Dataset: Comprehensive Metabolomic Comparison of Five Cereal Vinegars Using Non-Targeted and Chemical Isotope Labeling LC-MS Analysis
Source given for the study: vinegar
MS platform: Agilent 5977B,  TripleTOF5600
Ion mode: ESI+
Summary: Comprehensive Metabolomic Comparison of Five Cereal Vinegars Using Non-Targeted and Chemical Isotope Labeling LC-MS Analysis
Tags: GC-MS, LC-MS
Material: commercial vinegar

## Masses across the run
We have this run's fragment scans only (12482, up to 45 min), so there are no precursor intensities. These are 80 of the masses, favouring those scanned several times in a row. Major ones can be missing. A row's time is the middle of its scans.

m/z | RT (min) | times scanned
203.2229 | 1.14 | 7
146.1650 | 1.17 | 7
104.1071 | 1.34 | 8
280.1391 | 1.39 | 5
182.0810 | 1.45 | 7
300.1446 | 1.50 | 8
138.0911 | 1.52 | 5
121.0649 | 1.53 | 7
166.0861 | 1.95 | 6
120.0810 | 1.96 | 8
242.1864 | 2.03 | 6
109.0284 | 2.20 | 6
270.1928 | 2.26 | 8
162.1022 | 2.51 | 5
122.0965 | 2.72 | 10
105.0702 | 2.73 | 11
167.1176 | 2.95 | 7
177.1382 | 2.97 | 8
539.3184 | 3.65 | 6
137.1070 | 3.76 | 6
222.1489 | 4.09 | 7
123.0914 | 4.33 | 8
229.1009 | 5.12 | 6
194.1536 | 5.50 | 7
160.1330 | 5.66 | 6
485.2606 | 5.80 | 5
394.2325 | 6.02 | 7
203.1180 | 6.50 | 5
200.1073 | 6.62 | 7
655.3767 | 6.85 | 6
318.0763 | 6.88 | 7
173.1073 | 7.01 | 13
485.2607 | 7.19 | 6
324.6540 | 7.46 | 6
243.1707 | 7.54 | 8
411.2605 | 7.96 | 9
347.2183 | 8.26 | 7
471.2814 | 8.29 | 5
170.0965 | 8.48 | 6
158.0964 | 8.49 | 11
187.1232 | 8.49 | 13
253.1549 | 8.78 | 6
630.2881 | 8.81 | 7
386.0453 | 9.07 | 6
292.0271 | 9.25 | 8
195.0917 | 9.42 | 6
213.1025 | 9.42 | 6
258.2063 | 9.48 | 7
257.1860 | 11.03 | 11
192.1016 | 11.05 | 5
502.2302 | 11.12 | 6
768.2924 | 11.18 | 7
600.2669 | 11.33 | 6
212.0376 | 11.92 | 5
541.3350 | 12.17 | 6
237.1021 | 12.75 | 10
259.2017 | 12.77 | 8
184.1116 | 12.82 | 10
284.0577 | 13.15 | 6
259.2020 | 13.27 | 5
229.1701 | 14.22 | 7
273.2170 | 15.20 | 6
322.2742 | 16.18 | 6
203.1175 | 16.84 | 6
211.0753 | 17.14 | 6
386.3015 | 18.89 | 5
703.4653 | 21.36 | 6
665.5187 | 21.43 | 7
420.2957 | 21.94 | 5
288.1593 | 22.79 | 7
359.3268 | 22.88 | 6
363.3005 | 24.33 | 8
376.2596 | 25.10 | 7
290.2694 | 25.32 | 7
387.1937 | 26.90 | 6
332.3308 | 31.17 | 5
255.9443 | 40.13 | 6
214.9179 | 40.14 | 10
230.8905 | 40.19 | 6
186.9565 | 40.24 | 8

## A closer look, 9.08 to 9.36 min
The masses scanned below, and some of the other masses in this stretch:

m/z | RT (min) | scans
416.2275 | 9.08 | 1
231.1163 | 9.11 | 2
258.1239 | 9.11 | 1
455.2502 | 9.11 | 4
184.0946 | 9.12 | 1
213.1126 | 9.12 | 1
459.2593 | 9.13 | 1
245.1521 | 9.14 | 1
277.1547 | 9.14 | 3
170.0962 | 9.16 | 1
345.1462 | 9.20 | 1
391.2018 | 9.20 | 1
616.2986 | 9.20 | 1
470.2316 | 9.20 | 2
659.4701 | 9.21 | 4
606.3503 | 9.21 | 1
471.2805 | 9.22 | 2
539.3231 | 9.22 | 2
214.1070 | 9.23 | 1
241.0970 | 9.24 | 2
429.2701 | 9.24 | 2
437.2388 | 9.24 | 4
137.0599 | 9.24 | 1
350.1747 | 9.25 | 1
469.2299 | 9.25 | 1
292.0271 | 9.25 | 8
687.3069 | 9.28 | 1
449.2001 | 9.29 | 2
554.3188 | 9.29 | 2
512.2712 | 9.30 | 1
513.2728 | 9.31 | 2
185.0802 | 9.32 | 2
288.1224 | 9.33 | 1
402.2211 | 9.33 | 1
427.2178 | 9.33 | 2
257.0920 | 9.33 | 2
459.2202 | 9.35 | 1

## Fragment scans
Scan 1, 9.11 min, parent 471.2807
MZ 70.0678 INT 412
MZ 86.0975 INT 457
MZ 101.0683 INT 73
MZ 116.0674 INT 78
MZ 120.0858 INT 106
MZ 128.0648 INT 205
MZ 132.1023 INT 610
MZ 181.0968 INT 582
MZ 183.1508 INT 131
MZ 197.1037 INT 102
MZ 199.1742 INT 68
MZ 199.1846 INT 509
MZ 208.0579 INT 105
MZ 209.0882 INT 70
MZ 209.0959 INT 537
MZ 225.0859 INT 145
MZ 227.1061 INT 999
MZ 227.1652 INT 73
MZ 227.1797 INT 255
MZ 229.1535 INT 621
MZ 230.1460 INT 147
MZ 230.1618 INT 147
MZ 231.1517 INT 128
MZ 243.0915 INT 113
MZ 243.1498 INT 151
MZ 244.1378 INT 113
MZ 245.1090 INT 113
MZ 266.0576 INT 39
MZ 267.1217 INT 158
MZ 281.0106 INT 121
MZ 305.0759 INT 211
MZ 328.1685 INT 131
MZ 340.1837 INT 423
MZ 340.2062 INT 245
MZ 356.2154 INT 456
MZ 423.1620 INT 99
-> Ion C22H39N4O7+, likely [M+H]+ of C22H38N4O7; structure open. Estimated probability 0.99.
Peak assignments:
86.0975 C5H12N+
132.1023 C6H14NO2+
181.0968 C9H13N2O2+
183.1508 C10H19N2O+
208.0579 C5H10N3O6+
209.0882 C5H13N4O5+
209.0959 C15H13O+
227.1652 C13H23O3+
227.1797 C17H23+
243.0915 C17H11N2+
243.1498 C15H19N2O+
328.1685 C20H24O4+•

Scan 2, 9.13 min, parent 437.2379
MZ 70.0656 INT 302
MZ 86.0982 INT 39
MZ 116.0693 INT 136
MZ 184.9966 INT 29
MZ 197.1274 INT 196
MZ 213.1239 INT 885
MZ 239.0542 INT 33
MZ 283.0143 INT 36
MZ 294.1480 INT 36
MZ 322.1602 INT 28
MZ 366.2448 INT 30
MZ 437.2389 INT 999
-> Ion C21H33N4O6+, likely [M+H]+ of C21H32N4O6; structure open. Estimated probability 0.96.
Peak assignments:
70.0656 C4H8N+
213.1239 C10H17N2O3+
294.1480 C19H20NO2+
437.2389 precursor
Candidates for C21H32N4O6 [M+H]+, with the chance of each:
CCC(C)C(NC(=O)C1CCC(=O)N1)C(=O)N1CCCC1C(=O)N1CCCC1C(=O)O (in silico), p=0.07
CC(C)CC(NC(=O)C1CCC(=O)N1)C(=O)N1CCCC1C(=O)N1CCCC1C(=O)O (in silico), p=0.04
other, p=0.89

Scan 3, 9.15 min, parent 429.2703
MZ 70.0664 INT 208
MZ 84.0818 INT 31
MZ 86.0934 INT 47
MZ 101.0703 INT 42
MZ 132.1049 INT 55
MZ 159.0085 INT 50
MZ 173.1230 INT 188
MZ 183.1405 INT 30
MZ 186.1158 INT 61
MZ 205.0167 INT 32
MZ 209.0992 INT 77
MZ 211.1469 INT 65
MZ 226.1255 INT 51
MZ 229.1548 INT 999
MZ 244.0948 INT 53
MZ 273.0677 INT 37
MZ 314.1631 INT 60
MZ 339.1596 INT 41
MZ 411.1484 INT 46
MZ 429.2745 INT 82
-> The ion is C20H37N4O6+. Estimated probability 0.96.
Peak assignments:
70.0664 C4H8N+
101.0703 C4H9N2O+
229.1548 C11H21N2O3+
429.2745 precursor

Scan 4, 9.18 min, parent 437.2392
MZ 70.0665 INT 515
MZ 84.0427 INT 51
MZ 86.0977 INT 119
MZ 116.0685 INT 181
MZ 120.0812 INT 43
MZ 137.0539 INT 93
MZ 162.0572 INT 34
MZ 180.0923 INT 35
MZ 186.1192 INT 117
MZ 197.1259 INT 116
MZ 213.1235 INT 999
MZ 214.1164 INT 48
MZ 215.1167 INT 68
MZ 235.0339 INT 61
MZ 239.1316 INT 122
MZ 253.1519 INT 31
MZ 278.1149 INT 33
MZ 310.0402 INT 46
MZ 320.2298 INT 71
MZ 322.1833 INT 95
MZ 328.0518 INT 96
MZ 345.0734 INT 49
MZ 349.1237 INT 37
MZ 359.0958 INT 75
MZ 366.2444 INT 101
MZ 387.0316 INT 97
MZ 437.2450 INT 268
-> Ion C21H33N4O6+, likely [M+H]+ of C21H32N4O6; structure open. Estimated probability 0.92.
Peak assignments:
70.0665 C4H8N+
86.0977 C5H12N+
120.0812 C8H10N+
197.1259 C5H17N4O4+
213.1235 C10H17N2O3+
235.0339 C10H7N2O5+
239.1316 C16H17NO+•
437.2450 precursor
Candidates for C21H32N4O6 [M+H]+, with the chance of each:
CCC(C)C(NC(=O)C1CCC(=O)N1)C(=O)N1CCCC1C(=O)N1CCCC1C(=O)O (in silico), p=0.07
CC(C)CC(NC(=O)C1CCC(=O)N1)C(=O)N1CCCC1C(=O)N1CCCC1C(=O)O (in silico), p=0.04
other, p=0.89

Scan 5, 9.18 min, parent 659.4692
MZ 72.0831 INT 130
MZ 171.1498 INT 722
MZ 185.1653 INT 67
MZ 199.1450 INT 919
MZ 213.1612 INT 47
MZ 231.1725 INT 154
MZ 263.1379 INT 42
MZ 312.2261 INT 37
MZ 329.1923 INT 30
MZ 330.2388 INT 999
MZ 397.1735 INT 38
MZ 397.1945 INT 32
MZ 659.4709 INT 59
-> The ion is C32H63N6O8+. Estimated probability 1.00.
Peak assignments:
171.1498 C9H19N2O+
185.1653 C10H21N2O+
199.1450 C10H19N2O2+
213.1612 C11H21N2O2+
231.1725 C11H23N2O3+
330.2388 C16H32N3O4+
659.4709 precursor

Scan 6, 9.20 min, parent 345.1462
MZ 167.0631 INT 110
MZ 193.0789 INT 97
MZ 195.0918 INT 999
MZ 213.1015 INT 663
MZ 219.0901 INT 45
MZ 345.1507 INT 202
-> Ion C18H21N2O5+, likely [M+H]+ of C18H20N2O5; structure open. Estimated probability 0.75.
Peak assignments:
195.0918 C13H11N2+
213.1015 C13H13N2O+
Candidates for C18H20N2O5 [M+H]+, with the chance of each:
OC1COC(OCCc2nccc3c2[nH]c2ccccc23)C(O)C1O (in silico), p=0.13
other, p=0.87

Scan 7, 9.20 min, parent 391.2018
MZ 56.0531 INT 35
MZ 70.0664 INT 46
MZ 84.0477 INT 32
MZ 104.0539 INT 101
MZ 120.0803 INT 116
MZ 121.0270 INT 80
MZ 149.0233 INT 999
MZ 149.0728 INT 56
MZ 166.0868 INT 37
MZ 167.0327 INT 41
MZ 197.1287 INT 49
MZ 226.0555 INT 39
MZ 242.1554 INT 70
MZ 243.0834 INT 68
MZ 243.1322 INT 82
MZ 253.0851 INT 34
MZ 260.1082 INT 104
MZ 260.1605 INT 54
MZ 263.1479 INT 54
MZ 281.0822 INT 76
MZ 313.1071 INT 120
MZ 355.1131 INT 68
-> Ion formula probably C24H27N2O3+. Estimated probability 0.57.
Peak assignments:
70.0664 C4H8N+
120.0803 C8H10N+
149.0233 C8H5O3+
197.1287 C10H17N2O2+
242.1554 C16H20NO+
260.1082 C18H14NO+

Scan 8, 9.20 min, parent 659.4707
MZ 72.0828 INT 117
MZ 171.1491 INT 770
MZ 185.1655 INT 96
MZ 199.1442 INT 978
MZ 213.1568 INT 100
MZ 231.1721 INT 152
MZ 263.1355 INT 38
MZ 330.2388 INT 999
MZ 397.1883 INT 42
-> The ion is C32H63N6O8+. Estimated probability 1.00.
Peak assignments:
171.1491 C9H19N2O+
185.1655 C10H21N2O+
199.1442 C10H19N2O2+
231.1721 C11H23N2O3+
330.2388 C16H32N3O4+

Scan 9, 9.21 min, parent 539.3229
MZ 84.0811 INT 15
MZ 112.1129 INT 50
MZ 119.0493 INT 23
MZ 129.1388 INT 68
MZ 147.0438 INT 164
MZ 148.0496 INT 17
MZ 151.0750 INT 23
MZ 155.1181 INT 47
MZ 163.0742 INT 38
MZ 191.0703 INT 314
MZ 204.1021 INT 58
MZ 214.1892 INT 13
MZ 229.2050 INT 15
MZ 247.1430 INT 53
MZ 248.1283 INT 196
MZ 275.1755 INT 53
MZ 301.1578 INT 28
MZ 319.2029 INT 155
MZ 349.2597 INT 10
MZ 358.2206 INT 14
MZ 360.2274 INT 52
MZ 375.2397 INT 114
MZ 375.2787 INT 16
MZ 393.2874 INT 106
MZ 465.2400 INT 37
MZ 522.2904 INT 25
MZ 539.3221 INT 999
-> Ion C30H43N4O5+, likely [M+H]+ of C30H42N4O5; structure open. Estimated probability 0.97.
Peak assignments:
84.0811 C5H10N+
112.1129 C7H14N+
119.0493 C8H7O+
129.1388 C7H17N2+
147.0438 C9H7O2+
151.0750 C9H11O2+
155.1181 C8H15N2O+
163.0742 C8H9N3O+•
191.0703 C11H11O3+
204.1021 C12H14NO2+
247.1430 C14H19N2O2+
248.1283 C14H18NO3+
275.1755 C16H23N2O2+
319.2029 C18H27N2O3+
360.2274 C20H30N3O3+
375.2397 C20H31N4O3+
393.2874 C21H37N4O3+
465.2400 C27H33N2O5+
539.3221 precursor
Candidates for C30H42N4O5 [M+H]+, with the chance of each:
COc1ccc(C=CC(=O)N2CCCCNCCCNC(c3ccc(O)cc3)CC(=O)NCCC2)cc1OC (in silico), p=0.13
other, p=0.87

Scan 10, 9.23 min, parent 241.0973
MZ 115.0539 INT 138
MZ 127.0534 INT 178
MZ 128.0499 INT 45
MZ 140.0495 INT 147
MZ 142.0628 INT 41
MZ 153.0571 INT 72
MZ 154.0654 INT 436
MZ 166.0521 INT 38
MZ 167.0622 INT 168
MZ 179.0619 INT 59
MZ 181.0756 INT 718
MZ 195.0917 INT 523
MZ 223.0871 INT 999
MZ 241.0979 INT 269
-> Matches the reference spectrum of 3-(9H-pyrido(3,4-b)indol-1-yl)propanoic acid. Formula C14H12N2O2, ion [M+H]+, structure O=C(O)CCc1nccc2c1[nH]c1ccccc12.
Peak assignments:
115.0539 C9H7+
140.0495 C10H6N+
154.0654 C11H8N+
181.0756 C12H9N2+ (piece *Cc1nccc2c1[nH]c1ccccc12)
195.0917 C13H11N2+
223.0871 C14H11N2O+
241.0979 precursor

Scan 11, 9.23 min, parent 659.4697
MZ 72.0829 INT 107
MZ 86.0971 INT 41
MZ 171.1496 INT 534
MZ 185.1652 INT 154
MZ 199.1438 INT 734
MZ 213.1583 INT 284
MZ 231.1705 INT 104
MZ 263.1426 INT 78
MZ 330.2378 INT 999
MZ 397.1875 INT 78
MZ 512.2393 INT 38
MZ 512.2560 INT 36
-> The ion is C32H63N6O8+. Estimated probability 1.00.
Peak assignments:
86.0971 C5H12N+
171.1496 C9H19N2O+
185.1652 C10H21N2O+
199.1438 C10H19N2O2+
231.1705 C11H23N2O3+

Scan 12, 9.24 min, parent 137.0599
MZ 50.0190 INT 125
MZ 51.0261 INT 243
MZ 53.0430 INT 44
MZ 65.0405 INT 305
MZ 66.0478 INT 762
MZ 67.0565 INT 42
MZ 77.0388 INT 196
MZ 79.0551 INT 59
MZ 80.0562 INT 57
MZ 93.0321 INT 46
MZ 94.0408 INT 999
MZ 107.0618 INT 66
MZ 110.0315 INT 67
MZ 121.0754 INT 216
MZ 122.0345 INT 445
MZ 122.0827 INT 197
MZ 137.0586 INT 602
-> Ion formula probably C8H9O2+. A better scan would help confirm this.

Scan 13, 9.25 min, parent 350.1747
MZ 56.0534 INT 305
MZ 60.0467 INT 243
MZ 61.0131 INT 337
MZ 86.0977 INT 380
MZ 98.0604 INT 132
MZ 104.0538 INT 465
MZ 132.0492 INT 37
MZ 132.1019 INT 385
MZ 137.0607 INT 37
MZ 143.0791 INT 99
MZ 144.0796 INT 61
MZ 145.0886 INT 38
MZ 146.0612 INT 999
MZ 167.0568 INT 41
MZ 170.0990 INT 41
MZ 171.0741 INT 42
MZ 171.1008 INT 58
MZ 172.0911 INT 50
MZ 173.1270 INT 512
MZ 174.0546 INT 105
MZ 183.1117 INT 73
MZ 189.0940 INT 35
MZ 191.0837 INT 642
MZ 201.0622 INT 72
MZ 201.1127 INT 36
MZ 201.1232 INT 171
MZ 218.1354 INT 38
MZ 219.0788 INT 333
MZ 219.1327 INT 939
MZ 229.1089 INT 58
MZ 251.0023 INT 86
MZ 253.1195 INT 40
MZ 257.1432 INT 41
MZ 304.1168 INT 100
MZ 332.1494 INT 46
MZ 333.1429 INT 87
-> Ion formula probably C14H28N3O5S+. The call may need more than this one scan.

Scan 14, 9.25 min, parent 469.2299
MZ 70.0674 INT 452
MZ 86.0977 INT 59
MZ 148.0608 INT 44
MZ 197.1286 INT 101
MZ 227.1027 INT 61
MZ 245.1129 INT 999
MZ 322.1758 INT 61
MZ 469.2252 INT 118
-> Ion C21H33N4O8+, likely [M+H]+ of C21H32N4O8; structure open. Estimated probability 0.99. Likely class: Polypeptides.
Peak assignments:
86.0977 C5H12N+
148.0608 C5H10NO4+
197.1286 C10H17N2O2+
227.1027 C10H15N2O4+
245.1129 C10H17N2O5+
322.1758 C16H24N3O4+
469.2252 precursor
Candidates for C21H32N4O8 [M+H]+, with the chance of each:
CCC(C)C(NC(=O)C1CCC(=O)N1)C(=O)N1CCCC1C(=O)NC(CCC(=O)O)C(=O)O (in silico), p=0.14
other, p=0.86

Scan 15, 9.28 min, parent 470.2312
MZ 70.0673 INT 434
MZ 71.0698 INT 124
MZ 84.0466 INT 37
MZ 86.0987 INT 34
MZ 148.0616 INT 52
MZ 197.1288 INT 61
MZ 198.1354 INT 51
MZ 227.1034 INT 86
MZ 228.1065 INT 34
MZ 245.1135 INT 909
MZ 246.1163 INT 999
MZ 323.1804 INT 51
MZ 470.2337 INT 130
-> Ion C21H33N4O8+, likely [M+H]+ of C21H32N4O8; structure open. What was isolated is the M+1 isotope of that ion. Estimated probability 0.83.

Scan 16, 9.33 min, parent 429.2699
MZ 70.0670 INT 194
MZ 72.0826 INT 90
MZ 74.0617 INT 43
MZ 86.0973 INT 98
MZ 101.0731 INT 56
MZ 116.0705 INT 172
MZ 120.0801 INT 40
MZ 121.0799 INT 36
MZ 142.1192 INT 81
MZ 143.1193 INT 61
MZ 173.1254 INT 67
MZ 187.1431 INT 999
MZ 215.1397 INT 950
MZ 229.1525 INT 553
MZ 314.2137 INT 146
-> Ion formula probably C20H37N4O6+. A better scan would help confirm this.

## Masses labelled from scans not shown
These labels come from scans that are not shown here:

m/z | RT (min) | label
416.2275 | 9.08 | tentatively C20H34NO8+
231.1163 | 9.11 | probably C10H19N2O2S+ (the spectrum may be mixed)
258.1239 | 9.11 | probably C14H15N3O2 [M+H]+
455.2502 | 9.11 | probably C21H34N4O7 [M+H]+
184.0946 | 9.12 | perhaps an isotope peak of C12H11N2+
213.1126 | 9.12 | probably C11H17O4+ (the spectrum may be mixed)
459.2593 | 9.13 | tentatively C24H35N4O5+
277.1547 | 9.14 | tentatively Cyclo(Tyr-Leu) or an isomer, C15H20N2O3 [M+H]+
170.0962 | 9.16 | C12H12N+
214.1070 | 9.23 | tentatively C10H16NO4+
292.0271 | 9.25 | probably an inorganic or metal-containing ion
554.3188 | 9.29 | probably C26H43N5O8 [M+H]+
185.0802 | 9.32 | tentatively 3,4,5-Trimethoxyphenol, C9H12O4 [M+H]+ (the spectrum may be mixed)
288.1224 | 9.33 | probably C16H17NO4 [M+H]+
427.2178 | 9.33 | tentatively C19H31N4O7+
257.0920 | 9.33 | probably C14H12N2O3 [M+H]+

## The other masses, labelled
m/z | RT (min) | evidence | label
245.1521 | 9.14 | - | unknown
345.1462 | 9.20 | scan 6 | probably C18H20N2O5 [M+H]+
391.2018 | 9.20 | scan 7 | tentatively C24H27N2O3+
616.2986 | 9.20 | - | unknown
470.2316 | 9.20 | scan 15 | perhaps an isotope peak of C21H33N4O8+
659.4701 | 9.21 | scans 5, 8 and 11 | C32H63N6O8+
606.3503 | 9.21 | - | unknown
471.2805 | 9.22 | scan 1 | probably C22H38N4O7 [M+H]+
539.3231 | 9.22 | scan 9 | probably C30H42N4O5 [M+H]+
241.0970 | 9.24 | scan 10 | putatively 3-(9H-pyrido(3,4-b)indol-1-yl)propanoic acid, C14H12N2O2 [M+H]+
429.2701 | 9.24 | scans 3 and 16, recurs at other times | C20H37N4O6+ (perhaps background, or a peak's tail)
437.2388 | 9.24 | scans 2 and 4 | probably C21H32N4O6 [M+H]+
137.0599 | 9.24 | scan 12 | tentatively C8H9O2+
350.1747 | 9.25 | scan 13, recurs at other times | tentatively C14H28N3O5S+ (perhaps background, or a peak's tail)
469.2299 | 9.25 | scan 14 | probably C21H32N4O8 [M+H]+
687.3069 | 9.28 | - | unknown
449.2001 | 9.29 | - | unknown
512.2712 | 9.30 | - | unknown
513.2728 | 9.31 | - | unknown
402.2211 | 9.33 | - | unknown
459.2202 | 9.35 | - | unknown